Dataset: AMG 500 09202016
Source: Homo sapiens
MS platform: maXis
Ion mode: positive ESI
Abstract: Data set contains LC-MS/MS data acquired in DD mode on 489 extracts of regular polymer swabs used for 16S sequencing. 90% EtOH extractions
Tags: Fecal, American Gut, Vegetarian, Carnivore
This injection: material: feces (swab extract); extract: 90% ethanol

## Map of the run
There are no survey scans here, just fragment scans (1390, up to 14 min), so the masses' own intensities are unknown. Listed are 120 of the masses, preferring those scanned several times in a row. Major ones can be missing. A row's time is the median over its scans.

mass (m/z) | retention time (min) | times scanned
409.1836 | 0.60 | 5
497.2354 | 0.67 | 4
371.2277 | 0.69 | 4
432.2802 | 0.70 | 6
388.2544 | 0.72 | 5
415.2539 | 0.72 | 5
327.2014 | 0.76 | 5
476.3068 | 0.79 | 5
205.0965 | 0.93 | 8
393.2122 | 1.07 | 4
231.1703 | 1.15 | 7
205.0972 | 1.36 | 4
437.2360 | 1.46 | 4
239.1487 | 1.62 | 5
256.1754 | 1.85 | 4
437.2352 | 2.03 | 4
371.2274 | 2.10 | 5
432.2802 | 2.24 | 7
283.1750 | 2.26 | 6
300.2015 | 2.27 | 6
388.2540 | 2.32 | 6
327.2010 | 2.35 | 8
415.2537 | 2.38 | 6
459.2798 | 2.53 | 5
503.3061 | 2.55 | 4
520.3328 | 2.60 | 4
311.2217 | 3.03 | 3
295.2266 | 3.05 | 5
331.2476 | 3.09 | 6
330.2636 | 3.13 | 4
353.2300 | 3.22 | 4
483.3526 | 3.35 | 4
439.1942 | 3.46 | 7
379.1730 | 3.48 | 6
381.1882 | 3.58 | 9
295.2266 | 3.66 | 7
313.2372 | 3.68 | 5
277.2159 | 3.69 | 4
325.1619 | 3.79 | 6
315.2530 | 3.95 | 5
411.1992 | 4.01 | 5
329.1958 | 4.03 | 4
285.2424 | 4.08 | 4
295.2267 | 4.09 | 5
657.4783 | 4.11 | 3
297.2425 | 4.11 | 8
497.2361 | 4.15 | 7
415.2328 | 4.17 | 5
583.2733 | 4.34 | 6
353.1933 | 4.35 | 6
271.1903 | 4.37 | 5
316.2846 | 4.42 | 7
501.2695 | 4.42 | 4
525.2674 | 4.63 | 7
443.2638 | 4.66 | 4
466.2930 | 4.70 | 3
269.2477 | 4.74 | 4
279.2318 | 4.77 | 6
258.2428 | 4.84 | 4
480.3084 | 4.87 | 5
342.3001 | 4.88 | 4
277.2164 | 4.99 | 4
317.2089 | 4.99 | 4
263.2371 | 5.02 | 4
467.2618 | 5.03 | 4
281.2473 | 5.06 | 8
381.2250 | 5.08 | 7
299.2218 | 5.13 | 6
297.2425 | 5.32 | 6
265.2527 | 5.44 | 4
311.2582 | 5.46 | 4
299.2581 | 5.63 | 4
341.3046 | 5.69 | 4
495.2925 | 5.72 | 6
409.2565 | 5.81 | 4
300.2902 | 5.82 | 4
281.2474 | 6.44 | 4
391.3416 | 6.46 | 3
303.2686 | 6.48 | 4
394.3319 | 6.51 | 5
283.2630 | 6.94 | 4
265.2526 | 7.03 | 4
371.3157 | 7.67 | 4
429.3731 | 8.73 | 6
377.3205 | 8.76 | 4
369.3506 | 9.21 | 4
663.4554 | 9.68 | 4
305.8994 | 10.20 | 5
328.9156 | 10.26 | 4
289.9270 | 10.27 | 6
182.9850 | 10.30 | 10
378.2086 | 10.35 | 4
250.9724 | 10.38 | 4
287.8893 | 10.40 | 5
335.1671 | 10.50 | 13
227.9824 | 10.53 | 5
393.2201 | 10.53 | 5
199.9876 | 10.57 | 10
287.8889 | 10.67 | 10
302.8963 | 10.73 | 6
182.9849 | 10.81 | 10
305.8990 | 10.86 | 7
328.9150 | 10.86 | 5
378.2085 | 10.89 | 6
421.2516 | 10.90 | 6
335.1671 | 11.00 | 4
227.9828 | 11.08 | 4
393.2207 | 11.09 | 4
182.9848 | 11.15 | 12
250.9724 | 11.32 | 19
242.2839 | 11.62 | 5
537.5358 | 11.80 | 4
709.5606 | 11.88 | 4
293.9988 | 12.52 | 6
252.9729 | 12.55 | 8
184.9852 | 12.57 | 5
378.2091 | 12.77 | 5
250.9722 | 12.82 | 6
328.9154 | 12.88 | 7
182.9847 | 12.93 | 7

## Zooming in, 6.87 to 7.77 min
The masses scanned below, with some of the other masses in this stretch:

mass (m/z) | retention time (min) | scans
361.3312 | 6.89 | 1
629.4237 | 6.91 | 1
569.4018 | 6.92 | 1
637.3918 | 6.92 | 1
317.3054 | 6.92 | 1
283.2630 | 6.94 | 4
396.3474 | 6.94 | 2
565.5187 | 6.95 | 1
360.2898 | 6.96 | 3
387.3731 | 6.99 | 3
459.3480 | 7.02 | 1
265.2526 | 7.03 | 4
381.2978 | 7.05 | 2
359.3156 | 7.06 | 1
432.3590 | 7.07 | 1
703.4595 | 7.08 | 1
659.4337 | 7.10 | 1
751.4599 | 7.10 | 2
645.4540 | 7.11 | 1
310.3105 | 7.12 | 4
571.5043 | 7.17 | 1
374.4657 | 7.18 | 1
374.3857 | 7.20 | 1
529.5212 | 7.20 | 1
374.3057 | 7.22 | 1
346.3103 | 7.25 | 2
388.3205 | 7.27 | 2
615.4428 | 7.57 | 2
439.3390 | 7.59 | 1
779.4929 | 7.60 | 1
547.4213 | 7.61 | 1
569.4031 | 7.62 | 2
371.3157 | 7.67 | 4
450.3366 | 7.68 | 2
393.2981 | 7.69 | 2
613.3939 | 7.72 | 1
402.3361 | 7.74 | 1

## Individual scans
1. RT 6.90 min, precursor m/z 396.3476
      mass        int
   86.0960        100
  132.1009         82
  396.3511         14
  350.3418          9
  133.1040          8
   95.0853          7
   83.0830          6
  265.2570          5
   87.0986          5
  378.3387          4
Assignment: [M+H]+ of FA 18:1 amide of leucine, C24H45NO3; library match, given at the level the spectrum supports. Double-bond position and branching are not determined.
Peak assignments: 86.0960 C5H12N+; 95.0853 C7H11+; 132.1009 C6H14NO2+

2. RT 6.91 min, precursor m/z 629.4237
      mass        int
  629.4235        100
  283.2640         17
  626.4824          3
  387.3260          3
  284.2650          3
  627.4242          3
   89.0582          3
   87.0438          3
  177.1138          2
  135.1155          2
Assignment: Ion formula C32H62NaO10+; adduct and structure open. A better scan would help confirm this.

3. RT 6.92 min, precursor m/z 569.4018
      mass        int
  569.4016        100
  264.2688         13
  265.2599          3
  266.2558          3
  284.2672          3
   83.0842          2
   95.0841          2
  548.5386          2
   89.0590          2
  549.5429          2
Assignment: Tentative composition C30H58NaO8+. A better scan would help confirm this.

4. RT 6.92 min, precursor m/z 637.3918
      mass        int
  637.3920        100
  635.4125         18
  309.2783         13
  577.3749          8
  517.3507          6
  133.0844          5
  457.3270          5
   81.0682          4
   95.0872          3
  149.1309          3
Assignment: Tentative composition C33H58NaO10+. This spectrum alone may not be enough to confirm it.

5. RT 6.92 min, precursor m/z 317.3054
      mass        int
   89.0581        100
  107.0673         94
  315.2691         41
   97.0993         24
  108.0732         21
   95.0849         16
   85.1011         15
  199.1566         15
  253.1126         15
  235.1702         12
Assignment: Ion formula C19H41O3+; adduct and structure open. A better scan would help confirm this. Much of the strong signal is not assigned to this ion.

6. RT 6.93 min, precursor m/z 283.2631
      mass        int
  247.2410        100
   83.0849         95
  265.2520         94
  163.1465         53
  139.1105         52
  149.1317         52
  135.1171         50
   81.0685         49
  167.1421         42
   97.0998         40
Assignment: Ion formula C18H35O2+; adduct and structure open.
Peak assignments: 83.0849 C6H11+; 97.0998 C7H13+ (loss of C11H22O2); 135.1171 C10H15+; 139.1105 C9H15O+ (loss of C9H20O); 149.1317 C11H17+; 167.1421 C11H19O+ (loss of C7H16O); 247.2410 C18H31+ (loss of 2 H2O); 265.2520 C18H33O+ (loss of H2O)

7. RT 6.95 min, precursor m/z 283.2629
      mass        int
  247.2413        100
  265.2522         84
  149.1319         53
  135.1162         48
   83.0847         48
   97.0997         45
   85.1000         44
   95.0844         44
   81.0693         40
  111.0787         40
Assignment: Ion formula C18H35O2+; adduct and structure open.
Peak assignments: 81.0693 C6H9+; 83.0847 C6H11+; 85.1000 C6H13+ (loss of C12H22O2); 95.0844 C7H11+ (loss of C11H24O2); 135.1162 C10H15+; 149.1319 C11H17+; 247.2413 C18H31+ (loss of 2 H2O); 265.2522 C18H33O+ (loss of H2O)

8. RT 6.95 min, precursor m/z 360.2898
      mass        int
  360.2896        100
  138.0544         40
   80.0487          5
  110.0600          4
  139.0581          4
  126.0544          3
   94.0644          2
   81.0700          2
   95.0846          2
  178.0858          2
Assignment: Ion formula C23H38NO2+; adduct and structure open.
Peak assignments: 80.0487 C5H6N+; 81.0700 C6H9+; 94.0644 C6H8N+; 95.0846 C7H11+; 110.0600 C6H8NO+; 126.0544 C6H8NO2+; 138.0544 C7H8NO2+; 178.0858 C10H12NO2+ (loss of C13H26); 360.2896 C23H38NO2+ (precursor)

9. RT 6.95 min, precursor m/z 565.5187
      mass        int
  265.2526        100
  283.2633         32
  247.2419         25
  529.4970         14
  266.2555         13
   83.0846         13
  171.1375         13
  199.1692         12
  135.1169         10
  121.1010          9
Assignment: Ion formula C36H69O4+; adduct and structure open.

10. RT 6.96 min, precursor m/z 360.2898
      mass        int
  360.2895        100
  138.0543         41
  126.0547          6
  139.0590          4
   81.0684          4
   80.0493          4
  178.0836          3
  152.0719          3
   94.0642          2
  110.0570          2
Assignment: Ion formula C23H38NO2+; adduct and structure open.
Peak assignments: 80.0493 C5H6N+; 94.0642 C6H8N+; 126.0547 C6H8NO2+; 138.0543 C7H8NO2+; 360.2895 C23H38NO2+ (precursor)

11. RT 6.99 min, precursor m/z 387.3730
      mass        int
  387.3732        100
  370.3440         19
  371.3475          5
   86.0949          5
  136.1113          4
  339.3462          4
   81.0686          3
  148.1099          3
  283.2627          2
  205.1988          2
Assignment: Tentative composition C26H47N2+.
Peak assignments: 81.0686 C6H9+; 136.1113 C9H14N+; 370.3440 C26H44N+ (loss of NH3); 387.3732 C26H47N2+ (precursor)

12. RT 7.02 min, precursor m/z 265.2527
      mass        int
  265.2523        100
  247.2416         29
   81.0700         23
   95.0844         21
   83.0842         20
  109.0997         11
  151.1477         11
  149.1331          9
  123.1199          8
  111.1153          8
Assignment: Ion formula C18H33O+; adduct and structure open. Class: Fatty Acyls. A better scan would help confirm this.
Peak assignments: 81.0700 C6H9+ (loss of C12H24O); 83.0842 C6H11+ (loss of C12H22O); 95.0844 C7H11+ (loss of C11H22O); 151.1477 C11H19+ (loss of C7H14O); 247.2416 C18H31+ (loss of H2O); 265.2523 C18H33O+ (precursor)

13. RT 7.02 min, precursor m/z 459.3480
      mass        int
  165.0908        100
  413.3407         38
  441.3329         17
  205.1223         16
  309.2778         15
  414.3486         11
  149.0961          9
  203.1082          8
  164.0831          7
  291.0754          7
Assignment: Likely formula C29H46O4 ([M+H]+, ion C29H47O4+).
Peak assignments: 149.0961 C10H13O+; 165.0908 C10H13O2+; 205.1223 C13H17O2+; 309.2778 C20H37O2+ (loss of C9H10O2); 413.3407 C28H45O2+ (loss of CH2O2); 414.3486 C28H46O2+•; 441.3329 C29H45O3+ (loss of H2O)

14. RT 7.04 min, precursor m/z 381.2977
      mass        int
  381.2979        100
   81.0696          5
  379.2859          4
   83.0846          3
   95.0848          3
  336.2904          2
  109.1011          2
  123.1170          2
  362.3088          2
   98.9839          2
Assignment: Ion formula C21H42NaO4+; adduct and structure open. Another ion of the same compound would help confirm this.

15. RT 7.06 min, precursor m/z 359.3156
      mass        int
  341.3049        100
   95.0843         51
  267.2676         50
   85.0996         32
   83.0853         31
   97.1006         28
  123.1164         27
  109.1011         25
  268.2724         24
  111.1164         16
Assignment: Probably MG 18:0, C21H42O4, as [M+H]+.
Peak assignments: 83.0853 C6H11+; 95.0843 C7H11+; 97.1006 C7H13+; 109.1011 C8H13+; 111.1164 C8H15+; 123.1164 C9H15+; 267.2676 C18H35O+ (loss of C3H8O3); 341.3049 C21H41O3+ (loss of H2O)

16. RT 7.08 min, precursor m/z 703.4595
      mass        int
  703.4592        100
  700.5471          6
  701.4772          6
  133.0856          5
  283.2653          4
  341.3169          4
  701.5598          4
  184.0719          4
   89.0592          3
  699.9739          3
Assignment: Small ions: 133.0856 C6H13O3+, 89.0592 C4H9O2+. Often a marker: 133.0856 (polyethylene glycol unit), 89.0592 (polyethylene glycol unit); isomers are possible. No formula scored well. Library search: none.

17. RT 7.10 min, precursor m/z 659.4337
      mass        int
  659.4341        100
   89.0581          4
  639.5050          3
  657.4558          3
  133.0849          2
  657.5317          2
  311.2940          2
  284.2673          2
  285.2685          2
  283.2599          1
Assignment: Tentative composition C33H64NaO11+. Another ion of the same compound would help confirm this.

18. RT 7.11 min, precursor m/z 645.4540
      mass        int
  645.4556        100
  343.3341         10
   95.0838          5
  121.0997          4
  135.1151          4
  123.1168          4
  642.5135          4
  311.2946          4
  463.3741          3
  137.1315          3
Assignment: Tentative composition C33H66NaO10+. Another ion of the same compound would help confirm this.

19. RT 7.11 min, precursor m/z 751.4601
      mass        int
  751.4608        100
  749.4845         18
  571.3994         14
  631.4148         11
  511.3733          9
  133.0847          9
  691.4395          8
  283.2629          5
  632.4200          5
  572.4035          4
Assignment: Tentative composition C39H68NaO12+. Class: Macrolides and analogues.
Peak assignments: 133.0847 C6H13O3+; 283.2629 C18H35O2+; 511.3733 C31H52NaO4+; 631.4148 C35H60NaO8+ (loss of C4H8O4); 691.4395 C39H63O10+; 751.4608 C39H68NaO12+ (precursor)

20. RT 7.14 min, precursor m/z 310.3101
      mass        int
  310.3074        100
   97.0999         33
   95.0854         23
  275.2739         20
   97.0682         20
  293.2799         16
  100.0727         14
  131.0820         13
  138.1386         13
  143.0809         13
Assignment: Tentatively the lipid FA 20:1 amide (C20H39NO, [M+H]+).

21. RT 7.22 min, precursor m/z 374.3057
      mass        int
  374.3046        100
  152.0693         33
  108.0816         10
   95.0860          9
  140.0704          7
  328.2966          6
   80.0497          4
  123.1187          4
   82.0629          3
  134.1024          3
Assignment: Tentative composition C24H40NO2+.
Peak assignments: 80.0497 C5H6N+; 95.0860 C7H11+; 140.0704 C7H10NO2+; 152.0693 C8H10NO2+; 374.3046 C24H40NO2+ (precursor)

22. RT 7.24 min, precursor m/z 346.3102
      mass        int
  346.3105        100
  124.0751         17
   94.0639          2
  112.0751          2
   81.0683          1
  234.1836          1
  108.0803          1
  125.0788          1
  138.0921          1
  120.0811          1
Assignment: Ion formula C23H40NO+; adduct and structure open.
Peak assignments: 94.0639 C6H8N+; 108.0803 C7H10N+; 112.0751 C6H10NO+; 120.0811 C8H10N+; 124.0751 C7H10NO+; 234.1836 C15H24NO+ (loss of C8H16); 346.3105 C23H40NO+ (precursor)

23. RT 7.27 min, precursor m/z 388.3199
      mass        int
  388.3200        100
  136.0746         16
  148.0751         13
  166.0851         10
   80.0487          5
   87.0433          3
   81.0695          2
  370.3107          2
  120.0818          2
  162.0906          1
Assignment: Ion formula C25H42NO2+; adduct and structure open.
Peak assignments: 80.0487 C5H6N+; 81.0695 C6H9+; 87.0433 C4H7O2+; 136.0746 C8H10NO+; 148.0751 C9H10NO+; 162.0906 C10H12NO+; 166.0851 C9H12NO2+; 388.3200 C25H42NO2+ (precursor)

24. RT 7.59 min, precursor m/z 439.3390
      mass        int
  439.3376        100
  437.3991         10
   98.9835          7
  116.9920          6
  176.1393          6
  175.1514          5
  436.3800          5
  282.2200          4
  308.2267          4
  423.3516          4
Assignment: No formula scored well. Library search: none.

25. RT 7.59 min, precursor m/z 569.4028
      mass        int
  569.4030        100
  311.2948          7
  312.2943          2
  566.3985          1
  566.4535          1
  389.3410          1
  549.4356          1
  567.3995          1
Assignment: Tentative composition C30H58NaO8+. Another ion of the same compound would help confirm this.

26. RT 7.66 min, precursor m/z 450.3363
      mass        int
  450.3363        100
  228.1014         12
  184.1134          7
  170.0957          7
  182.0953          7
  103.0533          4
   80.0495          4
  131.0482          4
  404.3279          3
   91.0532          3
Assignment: Ion formula C30H44NO2+; adduct and structure open.
Peak assignments: 80.0495 C5H6N+; 91.0532 C7H7+; 103.0533 C8H7+; 131.0482 C9H7O+; 170.0957 C12H12N+; 182.0953 C13H12N+; 228.1014 C14H14NO2+; 404.3279 C29H42N+ (loss of CH2O2); 450.3363 C30H44NO2+ (precursor)

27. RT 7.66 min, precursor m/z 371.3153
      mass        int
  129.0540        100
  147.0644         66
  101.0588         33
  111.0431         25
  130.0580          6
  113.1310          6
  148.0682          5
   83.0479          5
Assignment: [M+H]+ of C22H42O4. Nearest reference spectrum Di(2-ethylhexyl) adipate, C(CCC)C(CC)COC(=O)CCCCC(=O)OCC(CC)CCCC; the fit is partial, so an isomer is as likely.
Peak assignments: 101.0588 C5H9O2+; 111.0431 C6H7O2+; 129.0540 C6H9O3+; 147.0644 C6H11O4+

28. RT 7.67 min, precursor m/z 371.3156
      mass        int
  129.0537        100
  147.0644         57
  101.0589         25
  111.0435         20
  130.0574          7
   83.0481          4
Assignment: Di(2-ethylhexyl) adipate, C22H42O4, [M+H]+, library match (level 2). SMILES O(CC(CC)CCCC)C(=O)CCCCC(=O)OCC(CC)CCCC.
Peak assignments: 101.0589 C5H9O2+; 111.0435 C6H7O2+; 129.0537 C6H9O3+; 147.0644 C6H11O4+

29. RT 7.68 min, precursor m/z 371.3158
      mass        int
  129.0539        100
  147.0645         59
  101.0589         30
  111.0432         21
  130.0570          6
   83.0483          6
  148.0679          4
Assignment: Putatively Di(2-ethylhexyl) adipate (C22H42O4, [M+H]+): CCCCC(CC)COC(=O)CCCCC(=O)OCC(CC)CCCC.
Peak assignments: 101.0589 C5H9O2+; 111.0432 C6H7O2+; 129.0539 C6H9O3+; 147.0645 C6H11O4+

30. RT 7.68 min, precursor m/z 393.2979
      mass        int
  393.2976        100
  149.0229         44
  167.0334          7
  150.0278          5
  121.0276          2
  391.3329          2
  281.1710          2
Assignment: Elutes with scan 28, and together they fit one molecule, C22H42O4, as [M+H]+ there and [M+Na]+ here. That would make the ion C22H42NaO4+.

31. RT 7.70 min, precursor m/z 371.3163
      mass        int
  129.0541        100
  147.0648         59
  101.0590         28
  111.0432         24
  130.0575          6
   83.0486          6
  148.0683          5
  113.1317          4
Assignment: [M+H]+ of C22H42O4. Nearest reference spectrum Di(2-ethylhexyl) adipate, CCCCC(CC)COC(=O)CCCCC(=O)OCC(CC)CCCC; the fit is partial, so an isomer is as likely.
Peak assignments: 101.0590 C5H9O2+; 111.0432 C6H7O2+; 129.0541 C6H9O3+; 147.0648 C6H11O4+

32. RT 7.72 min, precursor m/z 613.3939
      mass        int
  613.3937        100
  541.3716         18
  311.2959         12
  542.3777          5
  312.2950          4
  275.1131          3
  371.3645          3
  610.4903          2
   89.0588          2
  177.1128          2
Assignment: Small ions: 89.0588 C4H9O2+. No formula scored well. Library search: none.

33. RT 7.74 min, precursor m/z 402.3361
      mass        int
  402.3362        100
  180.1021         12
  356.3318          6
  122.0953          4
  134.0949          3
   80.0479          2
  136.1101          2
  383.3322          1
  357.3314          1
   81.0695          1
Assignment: Small ions: 122.0953 C8H12N+, 81.0695 C6H9+. No formula scored well. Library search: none.

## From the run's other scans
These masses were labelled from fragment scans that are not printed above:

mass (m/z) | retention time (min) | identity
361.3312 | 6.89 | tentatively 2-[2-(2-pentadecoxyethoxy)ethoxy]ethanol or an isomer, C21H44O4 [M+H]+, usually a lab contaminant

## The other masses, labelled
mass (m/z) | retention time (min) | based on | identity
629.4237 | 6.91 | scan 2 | probably C32H62NaO10+
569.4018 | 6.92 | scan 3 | tentatively C30H58NaO8+
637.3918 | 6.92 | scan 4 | tentatively C33H58NaO10+
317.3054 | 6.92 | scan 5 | probably C19H41O3+ (the spectrum may be mixed)
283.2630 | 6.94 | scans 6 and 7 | C18H35O2+
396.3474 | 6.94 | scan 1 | putatively FA 18:1 amide of leucine, C24H45NO3 [M+H]+
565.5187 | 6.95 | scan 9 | probably C36H69O4+
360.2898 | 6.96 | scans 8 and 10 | C23H38NO2+
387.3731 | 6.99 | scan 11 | tentatively C26H47N2+
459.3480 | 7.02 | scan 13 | probably C29H46O4 [M+H]+
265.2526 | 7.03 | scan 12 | probably C18H33O+
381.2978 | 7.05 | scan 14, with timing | probably [M+Na]+ of the molecule that gives 359.3156 (likely MG 18:0)
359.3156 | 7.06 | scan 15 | likely MG 18:0, C21H42O4 [M+H]+
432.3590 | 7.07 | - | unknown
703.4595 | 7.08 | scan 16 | unknown
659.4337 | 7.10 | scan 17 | tentatively C33H64NaO11+
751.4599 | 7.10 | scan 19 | tentatively C39H68NaO12+
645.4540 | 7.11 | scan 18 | tentatively C33H66NaO10+
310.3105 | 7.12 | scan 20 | tentatively FA 20:1 amide, C20H39NO [M+H]+
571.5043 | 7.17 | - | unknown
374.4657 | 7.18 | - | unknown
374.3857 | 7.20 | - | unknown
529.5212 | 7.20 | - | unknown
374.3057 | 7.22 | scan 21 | tentatively C24H40NO2+
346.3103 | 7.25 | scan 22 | C23H40NO+
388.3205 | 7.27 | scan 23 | C25H42NO2+
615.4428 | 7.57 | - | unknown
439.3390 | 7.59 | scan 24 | unknown
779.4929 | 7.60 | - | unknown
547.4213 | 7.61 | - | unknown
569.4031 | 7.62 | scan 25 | tentatively C30H58NaO8+
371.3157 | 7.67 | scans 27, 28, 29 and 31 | putatively Di(2-ethylhexyl) adipate, C22H42O4 [M+H]+, usually a lab contaminant
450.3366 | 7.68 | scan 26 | C30H44NO2+
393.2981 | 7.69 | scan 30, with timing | probably [M+Na]+ of the molecule that gives 371.3157 (putatively Di(2-ethylhexyl) adipate), usually a lab contaminant
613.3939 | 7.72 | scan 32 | unknown
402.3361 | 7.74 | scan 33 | unknown

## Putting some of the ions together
- At 7.06 min, 2 masses probably come from one molecule, likely MG 18:0 (C21H42O4): 359.3156 [M+H]+ and 381.2978 [M+Na]+.
- At 7.67 min, 2 masses probably come from one molecule, putatively Di(2-ethylhexyl) adipate (C22H42O4), usually a lab contaminant: 371.3157 [M+H]+ and 393.2981 [M+Na]+.